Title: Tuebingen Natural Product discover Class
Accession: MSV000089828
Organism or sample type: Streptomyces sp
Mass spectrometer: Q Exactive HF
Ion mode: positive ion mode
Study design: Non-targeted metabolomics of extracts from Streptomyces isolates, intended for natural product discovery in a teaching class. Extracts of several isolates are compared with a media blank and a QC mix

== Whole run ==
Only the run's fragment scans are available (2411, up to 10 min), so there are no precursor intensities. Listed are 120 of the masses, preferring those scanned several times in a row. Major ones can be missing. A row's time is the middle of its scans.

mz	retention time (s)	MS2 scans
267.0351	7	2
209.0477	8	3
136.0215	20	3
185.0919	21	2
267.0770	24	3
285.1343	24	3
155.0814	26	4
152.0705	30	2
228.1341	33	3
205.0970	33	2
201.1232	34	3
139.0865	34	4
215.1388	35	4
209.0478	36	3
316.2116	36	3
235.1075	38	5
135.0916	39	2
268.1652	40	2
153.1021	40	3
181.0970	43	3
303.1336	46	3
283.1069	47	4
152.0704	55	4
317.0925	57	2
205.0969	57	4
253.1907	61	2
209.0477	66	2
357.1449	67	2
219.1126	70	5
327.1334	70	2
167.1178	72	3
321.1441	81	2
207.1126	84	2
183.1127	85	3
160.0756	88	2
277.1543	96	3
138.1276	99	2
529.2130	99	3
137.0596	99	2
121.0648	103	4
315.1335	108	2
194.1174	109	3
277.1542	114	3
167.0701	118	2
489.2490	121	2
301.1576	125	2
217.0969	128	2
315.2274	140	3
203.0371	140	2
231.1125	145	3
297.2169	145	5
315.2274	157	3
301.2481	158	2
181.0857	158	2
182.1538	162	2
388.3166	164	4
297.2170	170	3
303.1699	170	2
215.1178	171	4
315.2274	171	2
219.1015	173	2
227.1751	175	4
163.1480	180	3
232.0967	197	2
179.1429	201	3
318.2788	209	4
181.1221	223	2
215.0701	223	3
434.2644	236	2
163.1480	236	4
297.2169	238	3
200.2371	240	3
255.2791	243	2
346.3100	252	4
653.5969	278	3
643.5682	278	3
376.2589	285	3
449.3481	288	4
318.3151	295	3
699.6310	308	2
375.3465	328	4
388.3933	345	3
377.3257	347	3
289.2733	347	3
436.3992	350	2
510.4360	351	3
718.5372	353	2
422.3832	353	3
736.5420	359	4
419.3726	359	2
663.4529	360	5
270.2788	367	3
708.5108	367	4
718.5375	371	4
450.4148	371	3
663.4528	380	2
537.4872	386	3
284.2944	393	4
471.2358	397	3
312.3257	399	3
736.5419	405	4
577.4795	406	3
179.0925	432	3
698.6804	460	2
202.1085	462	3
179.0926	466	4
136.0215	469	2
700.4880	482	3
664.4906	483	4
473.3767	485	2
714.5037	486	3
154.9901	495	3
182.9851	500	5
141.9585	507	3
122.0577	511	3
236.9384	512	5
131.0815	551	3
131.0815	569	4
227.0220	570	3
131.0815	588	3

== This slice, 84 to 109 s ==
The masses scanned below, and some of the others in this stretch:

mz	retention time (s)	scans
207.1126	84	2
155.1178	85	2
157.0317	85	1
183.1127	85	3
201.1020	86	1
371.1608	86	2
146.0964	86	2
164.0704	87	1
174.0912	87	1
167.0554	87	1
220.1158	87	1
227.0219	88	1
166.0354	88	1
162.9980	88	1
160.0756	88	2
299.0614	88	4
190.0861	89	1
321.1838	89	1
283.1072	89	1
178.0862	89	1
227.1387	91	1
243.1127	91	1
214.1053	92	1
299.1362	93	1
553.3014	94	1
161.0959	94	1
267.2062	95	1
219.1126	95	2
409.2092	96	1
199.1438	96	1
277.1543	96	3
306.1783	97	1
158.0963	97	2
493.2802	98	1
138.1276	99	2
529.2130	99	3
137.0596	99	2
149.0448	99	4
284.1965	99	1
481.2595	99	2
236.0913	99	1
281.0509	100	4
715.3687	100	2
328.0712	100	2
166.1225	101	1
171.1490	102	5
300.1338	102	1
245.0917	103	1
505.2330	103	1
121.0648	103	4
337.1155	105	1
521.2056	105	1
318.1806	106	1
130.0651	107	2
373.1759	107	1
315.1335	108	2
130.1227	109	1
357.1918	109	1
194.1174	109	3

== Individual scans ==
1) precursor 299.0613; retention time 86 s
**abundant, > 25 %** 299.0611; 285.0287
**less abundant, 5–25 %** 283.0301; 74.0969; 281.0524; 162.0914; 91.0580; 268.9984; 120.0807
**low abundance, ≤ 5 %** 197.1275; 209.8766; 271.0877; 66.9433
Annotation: Fragments with one fitting formula: 74.0969 C4H12N+.

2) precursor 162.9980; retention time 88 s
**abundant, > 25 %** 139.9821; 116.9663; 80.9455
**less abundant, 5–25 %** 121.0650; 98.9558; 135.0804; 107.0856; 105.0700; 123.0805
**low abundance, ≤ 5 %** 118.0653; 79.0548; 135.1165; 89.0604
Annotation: Reads as inorganic or metal-containing ion.

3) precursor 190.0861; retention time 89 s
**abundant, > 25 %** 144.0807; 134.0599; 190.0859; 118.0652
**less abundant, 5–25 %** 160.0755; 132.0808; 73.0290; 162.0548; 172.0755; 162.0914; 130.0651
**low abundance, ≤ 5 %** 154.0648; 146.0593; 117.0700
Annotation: Ion formula C11H12NO2+; adduct and structure open.
Peak formulas, by exact mass: 73.0290 C3H5O2+ | 118.0652 C8H8N+ (loss of C3H4O2) | 130.0651 C9H8N+ (loss of C2H4O2) | 132.0808 C9H10N+ (loss of C2H2O2) | 134.0599 C8H8NO+ (loss of C3H4O) | 144.0807 C10H10N+ (loss of CH2O2) | 154.0648 C11H8N+ (loss of 2 H2O) | 160.0755 C10H10NO+ (loss of CH2O) | 162.0548 C9H8NO2+ (loss of C2H4) | 162.0914 C10H12NO+ (loss of CO) | 172.0755 C11H10NO+ (loss of H2O) | 190.0859 C11H12NO2+ precursor

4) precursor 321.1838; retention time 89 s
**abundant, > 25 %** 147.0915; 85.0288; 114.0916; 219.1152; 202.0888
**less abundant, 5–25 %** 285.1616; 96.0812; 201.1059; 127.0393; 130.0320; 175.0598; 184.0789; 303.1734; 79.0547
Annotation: Formula candidates: C14H29N2O4S+, score 0.85. The first would be C14H28N2O4S as [M+H]+. If C14H29N2O4S+: assigned product ions: 303.1734 C14H27N2O3S+, 202.0888 C9H16NO2S+, 201.1059 C9H17N2OS+, 147.0915 C9H11N2+, 130.0320 C5H8NOS+, 127.0393 C6H7O3+, 114.0916 C6H12NO+, 96.0812 C6H10N+, 85.0288 C4H5O2+, 79.0547 C6H7+.

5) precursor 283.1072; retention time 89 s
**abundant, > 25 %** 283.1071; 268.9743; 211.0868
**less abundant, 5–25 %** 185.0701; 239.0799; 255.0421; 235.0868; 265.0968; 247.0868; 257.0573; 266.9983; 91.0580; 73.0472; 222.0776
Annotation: Tentative composition C16H15N2O3+. Another ion of the same compound would help confirm this.

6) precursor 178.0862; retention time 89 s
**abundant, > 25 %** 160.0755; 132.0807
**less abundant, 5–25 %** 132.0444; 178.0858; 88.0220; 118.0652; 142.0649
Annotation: C10H12NO2+; most likely C10H11NO2 as [M+H]+. No structure assigned.
Candidates for C10H11NO2 [M+H]+, with the chance of each: 0.09 3-(2-hydroxyethyl)-1,3-dihydroindol-2-one, O=C1Nc2ccccc2C1CCO | 0.08 3-hydroxy-1,3,4,5-tetrahydro-1-benzazepin-2-one, O=C1Nc2ccccc2CCC1O | 0.04 3a-Hydroxyfuroindoline, OC12CCOC1Nc1ccccc12 | 0.03 CC1c2ccccc2NC(=O)C1O (in silico) | 0.76 something else
Peak formulas, by exact mass: 118.0652 C8H8N+ (loss of C2H4O2) | 132.0444 C8H6NO+ (loss of C2H6O) | 132.0807 C9H10N+ (loss of CH2O2) | 142.0649 C10H8N+ (loss of 2 H2O) | 160.0755 C10H10NO+ (loss of H2O) | 178.0858 C10H12NO2+ precursor

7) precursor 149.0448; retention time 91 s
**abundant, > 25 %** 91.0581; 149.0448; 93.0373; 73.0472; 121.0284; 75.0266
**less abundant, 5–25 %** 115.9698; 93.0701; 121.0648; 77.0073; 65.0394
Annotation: Not annotated.

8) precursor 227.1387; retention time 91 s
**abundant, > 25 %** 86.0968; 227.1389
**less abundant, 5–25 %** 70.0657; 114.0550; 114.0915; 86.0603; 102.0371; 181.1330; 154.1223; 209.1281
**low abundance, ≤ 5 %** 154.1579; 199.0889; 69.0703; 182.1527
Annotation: C11H19N2O3+; most likely C11H18N2O3 as [M+H]+. No structure assigned. Class: Carboxylic acids and derivatives.
Candidates for C11H18N2O3 [M+H]+, with the chance of each: 0.15 cyclo(L-Leu-L-4-Hyp), CC(C)CC1NC(=O)C2CC(O)CN2C1=O | 0.11 CC(C)CC1NC(=O)C2C(O)CCN2C1=O | 0.06 CCC(C)C1NC(=O)C2CC(O)CN2C1=O | 0.04 CCC(C)C1NC(=O)C2C(O)CCN2C1=O | 0.03 CC(C)CC1N=C(O)C2CCC(O)N2C1=O | 0.61 something else
Peak formulas, by exact mass: 69.0703 C5H9+ | 70.0657 C4H8N+ | 86.0603 C4H8NO+ | 86.0968 C5H12N+ | 114.0550 C5H8NO2+ | 114.0915 C6H12NO+ | 154.1223 C9H16NO+ (loss of C2H3NO2) | 181.1330 C10H17N2O+ (loss of CH2O2) | 209.1281 C11H17N2O2+ (loss of H2O) | 227.1389 C11H19N2O3+ precursor

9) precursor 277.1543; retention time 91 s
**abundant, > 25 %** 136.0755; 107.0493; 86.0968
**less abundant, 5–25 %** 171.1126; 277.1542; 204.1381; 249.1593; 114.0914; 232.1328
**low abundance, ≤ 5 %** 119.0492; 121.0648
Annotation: [M+H]+ of Cyclo(Tyr-Leu) (C15H20N2O3); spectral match. CC(C)CC1NC(=O)C(Cc2ccc(O)cc2)NC1=O No standard was run, so an isomer is possible. Belongs to Organic acids and derivatives / Carboxylic acids and derivatives.
Peak formulas, by exact mass: 86.0968 C5H12N+ | 107.0493 C7H7O+ | 114.0914 C6H12NO+ | 119.0492 C8H7O+ | 121.0648 C8H9O+ | 136.0755 C8H10NO+ | 171.1126 C8H15N2O2+ | 204.1381 C13H18NO+ (loss of C2H3NO2) | 232.1328 C14H18NO2+ (loss of CH3NO) | 249.1593 C14H21N2O2+ (loss of CO) | 277.1542 C15H21N2O3+ precursor

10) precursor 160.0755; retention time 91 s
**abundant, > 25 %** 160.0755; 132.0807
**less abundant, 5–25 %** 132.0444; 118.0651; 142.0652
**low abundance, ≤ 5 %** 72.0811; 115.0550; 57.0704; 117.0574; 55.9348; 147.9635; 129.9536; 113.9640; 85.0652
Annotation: Appears at about the same time as scan 6, and the two masses fit one molecule, C10H11NO2, as [M+H]+ there and [M+H-H2O]+ here. The ion is then C10H10NO+.
Peak formulas, by exact mass: 115.0550 C9H7+ (loss of CH3NO) | 118.0651 C8H8N+ (loss of C2H2O) | 132.0444 C8H6NO+ (loss of C2H4) | 132.0807 C9H10N+ (loss of CO) | 142.0652 C10H8N+ (loss of H2O) | 160.0755 C10H10NO+ precursor

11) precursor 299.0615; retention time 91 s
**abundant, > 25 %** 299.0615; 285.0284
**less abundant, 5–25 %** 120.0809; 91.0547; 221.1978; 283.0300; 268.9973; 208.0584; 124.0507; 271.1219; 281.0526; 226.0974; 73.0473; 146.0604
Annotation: Precursor loses H2O to 281.0526. Fragments with one fitting formula: 124.0507 C5H6N3O+, 91.0547 C7H7+. Commonly read as 91.0547 (benzyl or tropylium), though other structures fit.

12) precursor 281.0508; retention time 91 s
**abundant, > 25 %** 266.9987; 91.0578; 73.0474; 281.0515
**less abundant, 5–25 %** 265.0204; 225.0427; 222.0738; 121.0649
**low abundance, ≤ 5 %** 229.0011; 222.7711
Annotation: Reads as siloxane background ion.

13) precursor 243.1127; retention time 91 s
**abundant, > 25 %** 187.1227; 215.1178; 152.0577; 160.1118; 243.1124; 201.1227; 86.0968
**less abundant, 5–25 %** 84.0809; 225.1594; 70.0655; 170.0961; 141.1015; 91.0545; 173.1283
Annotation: Ion formula C14H15N2O2+; adduct and structure open.
Peak formulas, by exact mass: 70.0655 C4H8N+ | 84.0809 C5H10N+ | 91.0545 C7H7+ | 152.0577 C7H8N2O2+• | 160.1118 C11H14N+ (loss of C3HNO2) | 170.0961 C12H12N+ (loss of C2H3NO2) | 187.1227 C12H15N2+ (loss of C2O2) | 215.1178 C13H15N2O+ (loss of CO) | 243.1124 C14H15N2O2+ precursor

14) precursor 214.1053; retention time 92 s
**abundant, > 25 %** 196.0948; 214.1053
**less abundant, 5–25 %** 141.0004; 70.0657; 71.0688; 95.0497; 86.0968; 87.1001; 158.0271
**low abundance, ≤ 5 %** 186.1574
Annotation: Precursor loses H2O to 196.0948. Fragments with one fitting formula: 86.0968 C5H12N+.

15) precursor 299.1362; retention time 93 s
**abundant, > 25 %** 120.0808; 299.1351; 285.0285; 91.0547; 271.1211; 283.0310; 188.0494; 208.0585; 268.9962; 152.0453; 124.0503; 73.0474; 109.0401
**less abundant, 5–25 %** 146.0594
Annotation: Elutes with scan 9, and the two masses fit one molecule, C15H20N2O3, as [M+H]+ there and [M+Na]+ here. That would make the ion C15H20N2NaO3+.

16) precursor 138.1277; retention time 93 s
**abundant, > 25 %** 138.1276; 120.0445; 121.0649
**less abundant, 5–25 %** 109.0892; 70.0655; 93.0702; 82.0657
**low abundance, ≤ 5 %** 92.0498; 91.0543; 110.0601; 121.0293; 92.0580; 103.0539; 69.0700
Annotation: Ion formula C9H16N+; adduct and structure open. May be an in-source fragment. Some main peaks are unassigned, so the spectrum may be mixed.

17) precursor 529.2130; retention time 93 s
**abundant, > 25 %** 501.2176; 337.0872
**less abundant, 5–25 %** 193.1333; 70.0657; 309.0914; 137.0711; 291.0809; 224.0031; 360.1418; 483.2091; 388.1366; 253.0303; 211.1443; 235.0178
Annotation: Precursor loses CO to 501.2176. Fragments with one fitting formula: 137.0711 C7H9N2O+.

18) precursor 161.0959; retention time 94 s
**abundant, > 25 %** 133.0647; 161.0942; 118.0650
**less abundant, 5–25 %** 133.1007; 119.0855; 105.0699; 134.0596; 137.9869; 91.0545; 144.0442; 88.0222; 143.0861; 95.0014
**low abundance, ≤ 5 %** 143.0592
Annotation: Precursor loses CO to 133.1007, C2H4 to 133.0647, C2H2O to 119.0855. Formula candidates: C11H13O+, score 0.91. If C11H13O+: fragments: 143.0861 C11H11+, 133.1007 C10H13+, 133.0647 C9H9O+, 119.0855 C9H11+, 105.0699 C8H9+, 91.0545 C7H7+.

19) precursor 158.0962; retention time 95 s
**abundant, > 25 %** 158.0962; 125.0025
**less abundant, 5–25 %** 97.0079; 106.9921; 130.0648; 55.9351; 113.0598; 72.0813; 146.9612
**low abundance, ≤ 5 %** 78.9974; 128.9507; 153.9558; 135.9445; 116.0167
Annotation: Precursor loses C2H4 to 130.0648. Fragments with one fitting formula: 130.0648 C9H8N+. Commonly read as 130.0648 (indole methylene), though other structures fit.

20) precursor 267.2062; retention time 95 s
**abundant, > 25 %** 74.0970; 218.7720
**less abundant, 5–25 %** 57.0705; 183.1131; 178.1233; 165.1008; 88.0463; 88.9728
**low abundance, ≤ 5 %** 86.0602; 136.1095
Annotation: Tentative composition C15H27N2O2+. Another ion of the same compound would help confirm this.
Peak formulas, by exact mass: 57.0705 C4H9+ | 74.0970 C4H12N+ | 86.0602 C4H8NO+ | 178.1233 C11H16NO+ (loss of C4H11NO) | 183.1131 C9H15N2O2+ (loss of C6H12)

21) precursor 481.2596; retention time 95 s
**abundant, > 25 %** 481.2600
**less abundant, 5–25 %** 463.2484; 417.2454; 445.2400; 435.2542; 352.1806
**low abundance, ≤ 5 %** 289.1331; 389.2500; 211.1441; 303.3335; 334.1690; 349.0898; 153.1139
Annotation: Precursor loses 2 H2O to 445.2400, CH2O2 to 435.2542, CH2O2 + H2O to 417.2454. Fragments with one fitting formula: 153.1139 C7H13N4+.

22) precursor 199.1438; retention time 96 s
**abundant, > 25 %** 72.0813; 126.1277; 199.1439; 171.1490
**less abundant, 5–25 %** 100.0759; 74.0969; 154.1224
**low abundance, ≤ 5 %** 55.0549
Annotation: Ion formula C10H19N2O2+; adduct and structure open. Class: Carboxylic acids and derivatives.
Peak formulas, by exact mass: 55.0549 C4H7+ | 72.0813 C4H10N+ | 74.0969 C4H12N+ | 100.0759 C5H10NO+ (loss of C5H9NO) | 126.1277 C8H16N+ (loss of C2H3NO2) | 154.1224 C9H16NO+ (loss of CH3NO) | 171.1490 C9H19N2O+ (loss of CO) | 199.1439 C10H19N2O2+ precursor

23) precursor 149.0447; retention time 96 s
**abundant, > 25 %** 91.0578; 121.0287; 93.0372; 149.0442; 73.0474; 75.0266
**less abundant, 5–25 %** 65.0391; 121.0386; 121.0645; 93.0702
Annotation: Unassigned.

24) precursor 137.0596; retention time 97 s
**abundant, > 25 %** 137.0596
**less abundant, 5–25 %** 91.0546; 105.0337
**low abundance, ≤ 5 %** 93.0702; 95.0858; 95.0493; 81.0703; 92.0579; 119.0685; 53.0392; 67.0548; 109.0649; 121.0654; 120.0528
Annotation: Tentatively Methyl benzoate, COC(=O)c1ccccc1 (C8H8O2, [M+H]+). Class: Benzene and substituted derivatives.
Candidates for C8H8O2 [M+H]+, with the chance of each: 0.63 Methyl benzoate, COC(=O)c1ccccc1 | 0.37 something else
Peak formulas, by exact mass: 53.0392 C4H5+ (loss of C4H4O2) | 67.0548 C5H7+ (loss of C3H2O2) | 81.0703 C6H9+ (loss of C2O2) | 91.0546 C7H7+ (loss of CH2O2) | 93.0702 C7H9+ (loss of CO2) | 95.0493 C6H7O+ (loss of C2H2O) | 105.0337 C7H5O+ (loss of CH4O) | 109.0649 C7H9O+ (loss of CO) | 137.0596 C8H9O2+ precursor

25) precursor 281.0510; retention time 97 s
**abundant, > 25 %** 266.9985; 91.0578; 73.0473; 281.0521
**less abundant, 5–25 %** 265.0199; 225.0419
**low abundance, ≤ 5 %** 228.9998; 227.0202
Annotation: Reads as siloxane background ion.

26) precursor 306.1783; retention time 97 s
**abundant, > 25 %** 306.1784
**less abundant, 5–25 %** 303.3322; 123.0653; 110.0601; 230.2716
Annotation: Ion formula C14H25N3NaO3+; adduct and structure open. Another ion of the same compound would help confirm this.

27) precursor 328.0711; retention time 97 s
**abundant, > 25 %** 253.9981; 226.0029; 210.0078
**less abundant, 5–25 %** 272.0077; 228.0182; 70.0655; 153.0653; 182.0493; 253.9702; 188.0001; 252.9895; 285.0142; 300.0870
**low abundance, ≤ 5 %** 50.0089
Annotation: Fragments with one fitting formula: 70.0655 C4H8N+.

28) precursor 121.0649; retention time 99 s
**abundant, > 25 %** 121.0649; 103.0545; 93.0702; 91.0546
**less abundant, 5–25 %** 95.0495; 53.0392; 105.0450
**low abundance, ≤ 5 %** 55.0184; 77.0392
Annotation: Ion formula C8H9O+; adduct and structure open.
Peak formulas, by exact mass: 53.0392 C4H5+ (loss of C4H4O) | 91.0546 C7H7+ (loss of CH2O) | 93.0702 C7H9+ (loss of CO) | 95.0495 C6H7O+ (loss of C2H2) | 103.0545 C8H7+ (loss of H2O) | 121.0649 C8H9O+ precursor

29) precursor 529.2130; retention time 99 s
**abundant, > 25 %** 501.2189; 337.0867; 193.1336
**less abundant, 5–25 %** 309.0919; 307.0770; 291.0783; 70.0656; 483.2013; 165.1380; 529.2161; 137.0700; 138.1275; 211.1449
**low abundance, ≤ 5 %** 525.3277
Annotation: Precursor loses CO to 501.2189. Fragments with one fitting formula: 138.1275 C9H16N+, 70.0656 C4H8N+.

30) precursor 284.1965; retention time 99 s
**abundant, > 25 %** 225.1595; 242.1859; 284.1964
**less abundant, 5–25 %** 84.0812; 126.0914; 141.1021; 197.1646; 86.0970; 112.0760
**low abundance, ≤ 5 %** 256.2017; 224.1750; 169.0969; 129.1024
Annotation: C14H26N3O3+; most likely C14H25N3O3 as [M+H]+. No structure assigned.
Candidates for C14H25N3O3 [M+H]+, with the chance of each: 0.13 CC(=O)NCCCCC1NC(=O)C(CC(C)C)NC1=O (in silico) | 0.87 something else
Peak formulas, by exact mass: 84.0812 C5H10N+ | 86.0970 C5H12N+ | 112.0760 C6H10NO+ | 126.0914 C7H12NO+ | 141.1021 C7H13N2O+ | 197.1646 C11H21N2O+ (loss of C3H5NO2) | 225.1595 C12H21N2O2+ (loss of C2H5NO) | 242.1859 C12H24N3O2+ (loss of C2H2O) | 284.1964 C14H26N3O3+ precursor

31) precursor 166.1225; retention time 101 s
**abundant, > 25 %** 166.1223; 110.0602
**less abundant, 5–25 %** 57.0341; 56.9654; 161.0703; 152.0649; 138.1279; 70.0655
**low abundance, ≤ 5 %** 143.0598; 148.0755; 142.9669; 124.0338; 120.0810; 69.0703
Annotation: Ion formula C10H16NO+; adduct and structure open.
Peak formulas, by exact mass: 57.0341 C3H5O+ | 70.0655 C4H8N+ (loss of C6H8O) | 110.0602 C6H8NO+ (loss of C4H8) | 120.0810 C8H10N+ (loss of C2H6O) | 138.1279 C9H16N+ (loss of CO) | 166.1223 C10H16NO+ precursor

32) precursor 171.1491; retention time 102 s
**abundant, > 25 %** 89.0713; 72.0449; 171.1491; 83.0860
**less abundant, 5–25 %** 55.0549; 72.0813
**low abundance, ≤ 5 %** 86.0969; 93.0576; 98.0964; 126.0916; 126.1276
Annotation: C9H19N2O+; most likely C9H18N2O as [M+H]+. No structure assigned.
Candidates for C9H18N2O [M+H]+, with the chance of each: 0.38 3-Cyclohexyl-1,1-dimethylurea, CN(C)C(=O)NC1CCCCC1 | 0.62 something else
Peak formulas, by exact mass: 55.0549 C4H7+ | 72.0449 C3H6NO+ (loss of C6H13N) | 72.0813 C4H10N+ (loss of C5H9NO) | 83.0860 C6H11+ (loss of C3H8N2O) | 86.0969 C5H12N+ (loss of C4H7NO) | 89.0713 C3H9N2O+ (loss of C6H10) | 98.0964 C6H12N+ (loss of C3H7NO) | 171.1491 C9H19N2O+ precursor

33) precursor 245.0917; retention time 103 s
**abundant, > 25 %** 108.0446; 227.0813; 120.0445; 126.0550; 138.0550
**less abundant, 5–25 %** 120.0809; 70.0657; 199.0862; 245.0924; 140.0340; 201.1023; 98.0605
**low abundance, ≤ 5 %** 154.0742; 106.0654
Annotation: C13H13N2O3+; most likely C13H12N2O3 as [M+H]+. No structure assigned.
Peak formulas, by exact mass: 70.0657 C4H8N+ | 98.0605 C5H8NO+ | 108.0446 C6H6NO+ | 120.0445 C7H6NO+ | 120.0809 C8H10N+ | 126.0550 C6H8NO2+ | 138.0550 C7H8NO2+ | 140.0340 C6H6NO3+ | 199.0862 C12H11N2O+ (loss of CH2O2) | 201.1023 C12H13N2O+ (loss of CO2) | 227.0813 C13H11N2O2+ (loss of H2O) | 245.0924 C13H13N2O3+ precursor

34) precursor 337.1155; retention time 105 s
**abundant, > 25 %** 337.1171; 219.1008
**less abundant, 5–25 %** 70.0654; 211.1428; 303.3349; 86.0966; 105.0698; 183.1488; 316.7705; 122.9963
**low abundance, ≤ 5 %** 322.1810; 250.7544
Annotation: C17H18N2NaO4+; most likely C17H18N2O4 as [M+Na]+. No structure assigned. Class: Harmala alkaloids. Another ion of the same compound would help confirm this.
Peak formulas, by exact mass: 70.0654 C4H8N+ | 86.0966 C5H12N+ | 105.0698 C8H9+ | 219.1008 C13H15O3+ | 337.1171 C17H18N2NaO4+ precursor

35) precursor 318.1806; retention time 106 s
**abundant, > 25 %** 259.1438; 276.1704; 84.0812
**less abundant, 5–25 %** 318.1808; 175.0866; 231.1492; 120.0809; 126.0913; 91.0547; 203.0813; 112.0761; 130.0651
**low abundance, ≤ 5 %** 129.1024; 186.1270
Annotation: C17H24N3O3+; most likely C17H23N3O3 as [M+H]+. No structure assigned. Class: Carboxylic acids and derivatives.
Peak formulas, by exact mass: 84.0812 C5H10N+ | 91.0547 C7H7+ | 112.0761 C6H10NO+ | 120.0809 C8H10N+ | 126.0913 C7H12NO+ | 129.1024 C6H13N2O+ | 130.0651 C9H8N+ | 175.0866 C10H11N2O+ | 186.1270 C13H16N+ | 203.0813 C11H11N2O2+ | 231.1492 C14H19N2O+ (loss of C3H5NO2) | 259.1438 C15H19N2O2+ (loss of C2H5NO) | 276.1704 C15H22N3O2+ (loss of C2H2O) | 318.1808 C17H24N3O3+ precursor

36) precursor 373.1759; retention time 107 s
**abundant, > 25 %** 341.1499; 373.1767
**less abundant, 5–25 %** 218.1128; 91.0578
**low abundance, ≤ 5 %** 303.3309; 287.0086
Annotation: Precursor loses CH4O to 341.1499. Formula candidates: C20H25N2O5+, score 0.55. The first would be C20H24N2O5 as [M+H]+.

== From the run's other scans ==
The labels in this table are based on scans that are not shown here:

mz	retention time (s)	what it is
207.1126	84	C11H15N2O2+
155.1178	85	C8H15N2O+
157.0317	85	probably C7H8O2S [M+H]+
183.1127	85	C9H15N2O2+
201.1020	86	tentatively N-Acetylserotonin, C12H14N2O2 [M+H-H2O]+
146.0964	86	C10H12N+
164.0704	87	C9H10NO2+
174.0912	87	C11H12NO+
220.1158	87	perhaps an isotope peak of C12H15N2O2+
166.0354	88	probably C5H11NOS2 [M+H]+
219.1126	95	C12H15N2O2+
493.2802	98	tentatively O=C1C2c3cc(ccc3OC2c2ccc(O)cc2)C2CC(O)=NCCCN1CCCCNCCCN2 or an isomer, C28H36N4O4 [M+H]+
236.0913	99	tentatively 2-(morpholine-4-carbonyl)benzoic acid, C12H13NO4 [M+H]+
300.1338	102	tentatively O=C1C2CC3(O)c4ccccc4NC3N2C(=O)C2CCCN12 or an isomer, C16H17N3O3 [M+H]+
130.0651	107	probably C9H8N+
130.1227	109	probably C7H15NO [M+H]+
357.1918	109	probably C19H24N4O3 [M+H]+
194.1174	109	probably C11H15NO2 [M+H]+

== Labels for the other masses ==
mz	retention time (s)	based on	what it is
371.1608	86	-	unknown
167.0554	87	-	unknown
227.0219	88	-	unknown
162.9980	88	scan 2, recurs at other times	probably an inorganic or metal-containing ion (perhaps background, or a peak's tail)
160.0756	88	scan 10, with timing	probably [M+H-H2O]+ of the molecule that gives 178.0862 (C10H11NO2)
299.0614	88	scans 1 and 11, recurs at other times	unknown (perhaps background, or a peak's tail)
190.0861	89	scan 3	C11H12NO2+
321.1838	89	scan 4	unknown
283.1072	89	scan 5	tentatively C16H15N2O3+
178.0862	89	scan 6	probably C10H11NO2 [M+H]+
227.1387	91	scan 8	probably C11H18N2O3 [M+H]+
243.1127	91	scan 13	C14H15N2O2+
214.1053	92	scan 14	unknown
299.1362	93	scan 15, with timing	probably [M+Na]+ of the molecule that gives 277.1543 (putatively Cyclo(Tyr-Leu) or an isomer)
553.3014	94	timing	probably [2M+H]+ of the molecule that gives 277.1543 (putatively Cyclo(Tyr-Leu) or an isomer)
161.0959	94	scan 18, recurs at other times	unknown (perhaps background, or a peak's tail)
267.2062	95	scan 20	tentatively C15H27N2O2+
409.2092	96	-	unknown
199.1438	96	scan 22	C10H19N2O2+
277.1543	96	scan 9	putatively Cyclo(Tyr-Leu) or an isomer, C15H20N2O3 [M+H]+
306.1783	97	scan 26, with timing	probably [M+Na]+ of the molecule that gives 284.1965 (C14H25N3O3)
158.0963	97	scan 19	unknown
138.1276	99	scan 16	probably C9H16N+ (the spectrum may be mixed)
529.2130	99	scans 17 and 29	unknown
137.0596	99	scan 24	tentatively Methyl benzoate, C8H8O2 [M+H]+
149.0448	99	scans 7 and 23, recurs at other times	unknown (perhaps background, or a peak's tail)
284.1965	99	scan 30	probably C14H25N3O3 [M+H]+
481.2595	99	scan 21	unknown
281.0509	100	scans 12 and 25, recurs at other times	probably a siloxane background ion (perhaps background, or a peak's tail)
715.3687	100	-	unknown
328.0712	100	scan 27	unknown
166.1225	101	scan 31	C10H16NO+
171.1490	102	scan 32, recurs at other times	probably C9H18N2O [M+H]+ (perhaps background, or a peak's tail)
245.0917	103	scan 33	probably C13H12N2O3 [M+H]+
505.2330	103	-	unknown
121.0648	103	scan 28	C8H9O+
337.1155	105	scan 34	probably C17H18N2O4 [M+Na]+
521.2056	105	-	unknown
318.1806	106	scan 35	probably C17H23N3O3 [M+H]+
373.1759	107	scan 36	unknown
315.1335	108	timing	probably [M+H]+ of the molecule that gives 337.1155 (C17H18N2O4)

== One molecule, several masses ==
- At 89 s, 2 masses probably come from one molecule, C10H11NO2: 178.0862 [M+H]+ and 160.0756 [M+H-H2O]+.
- At 96 s, 3 masses probably come from one molecule, putatively Cyclo(Tyr-Leu) or an isomer (C15H20N2O3): 277.1543 [M+H]+, 299.1362 [M+Na]+ and 553.3014 [2M+H]+.
- At 99 s, 2 masses probably come from one molecule, C14H25N3O3: 284.1965 [M+H]+ and 306.1783 [M+Na]+.
- At 105 s, 2 masses probably come from one molecule, C17H18N2O4: 337.1155 [M+Na]+ and 315.1335 [M+H]+.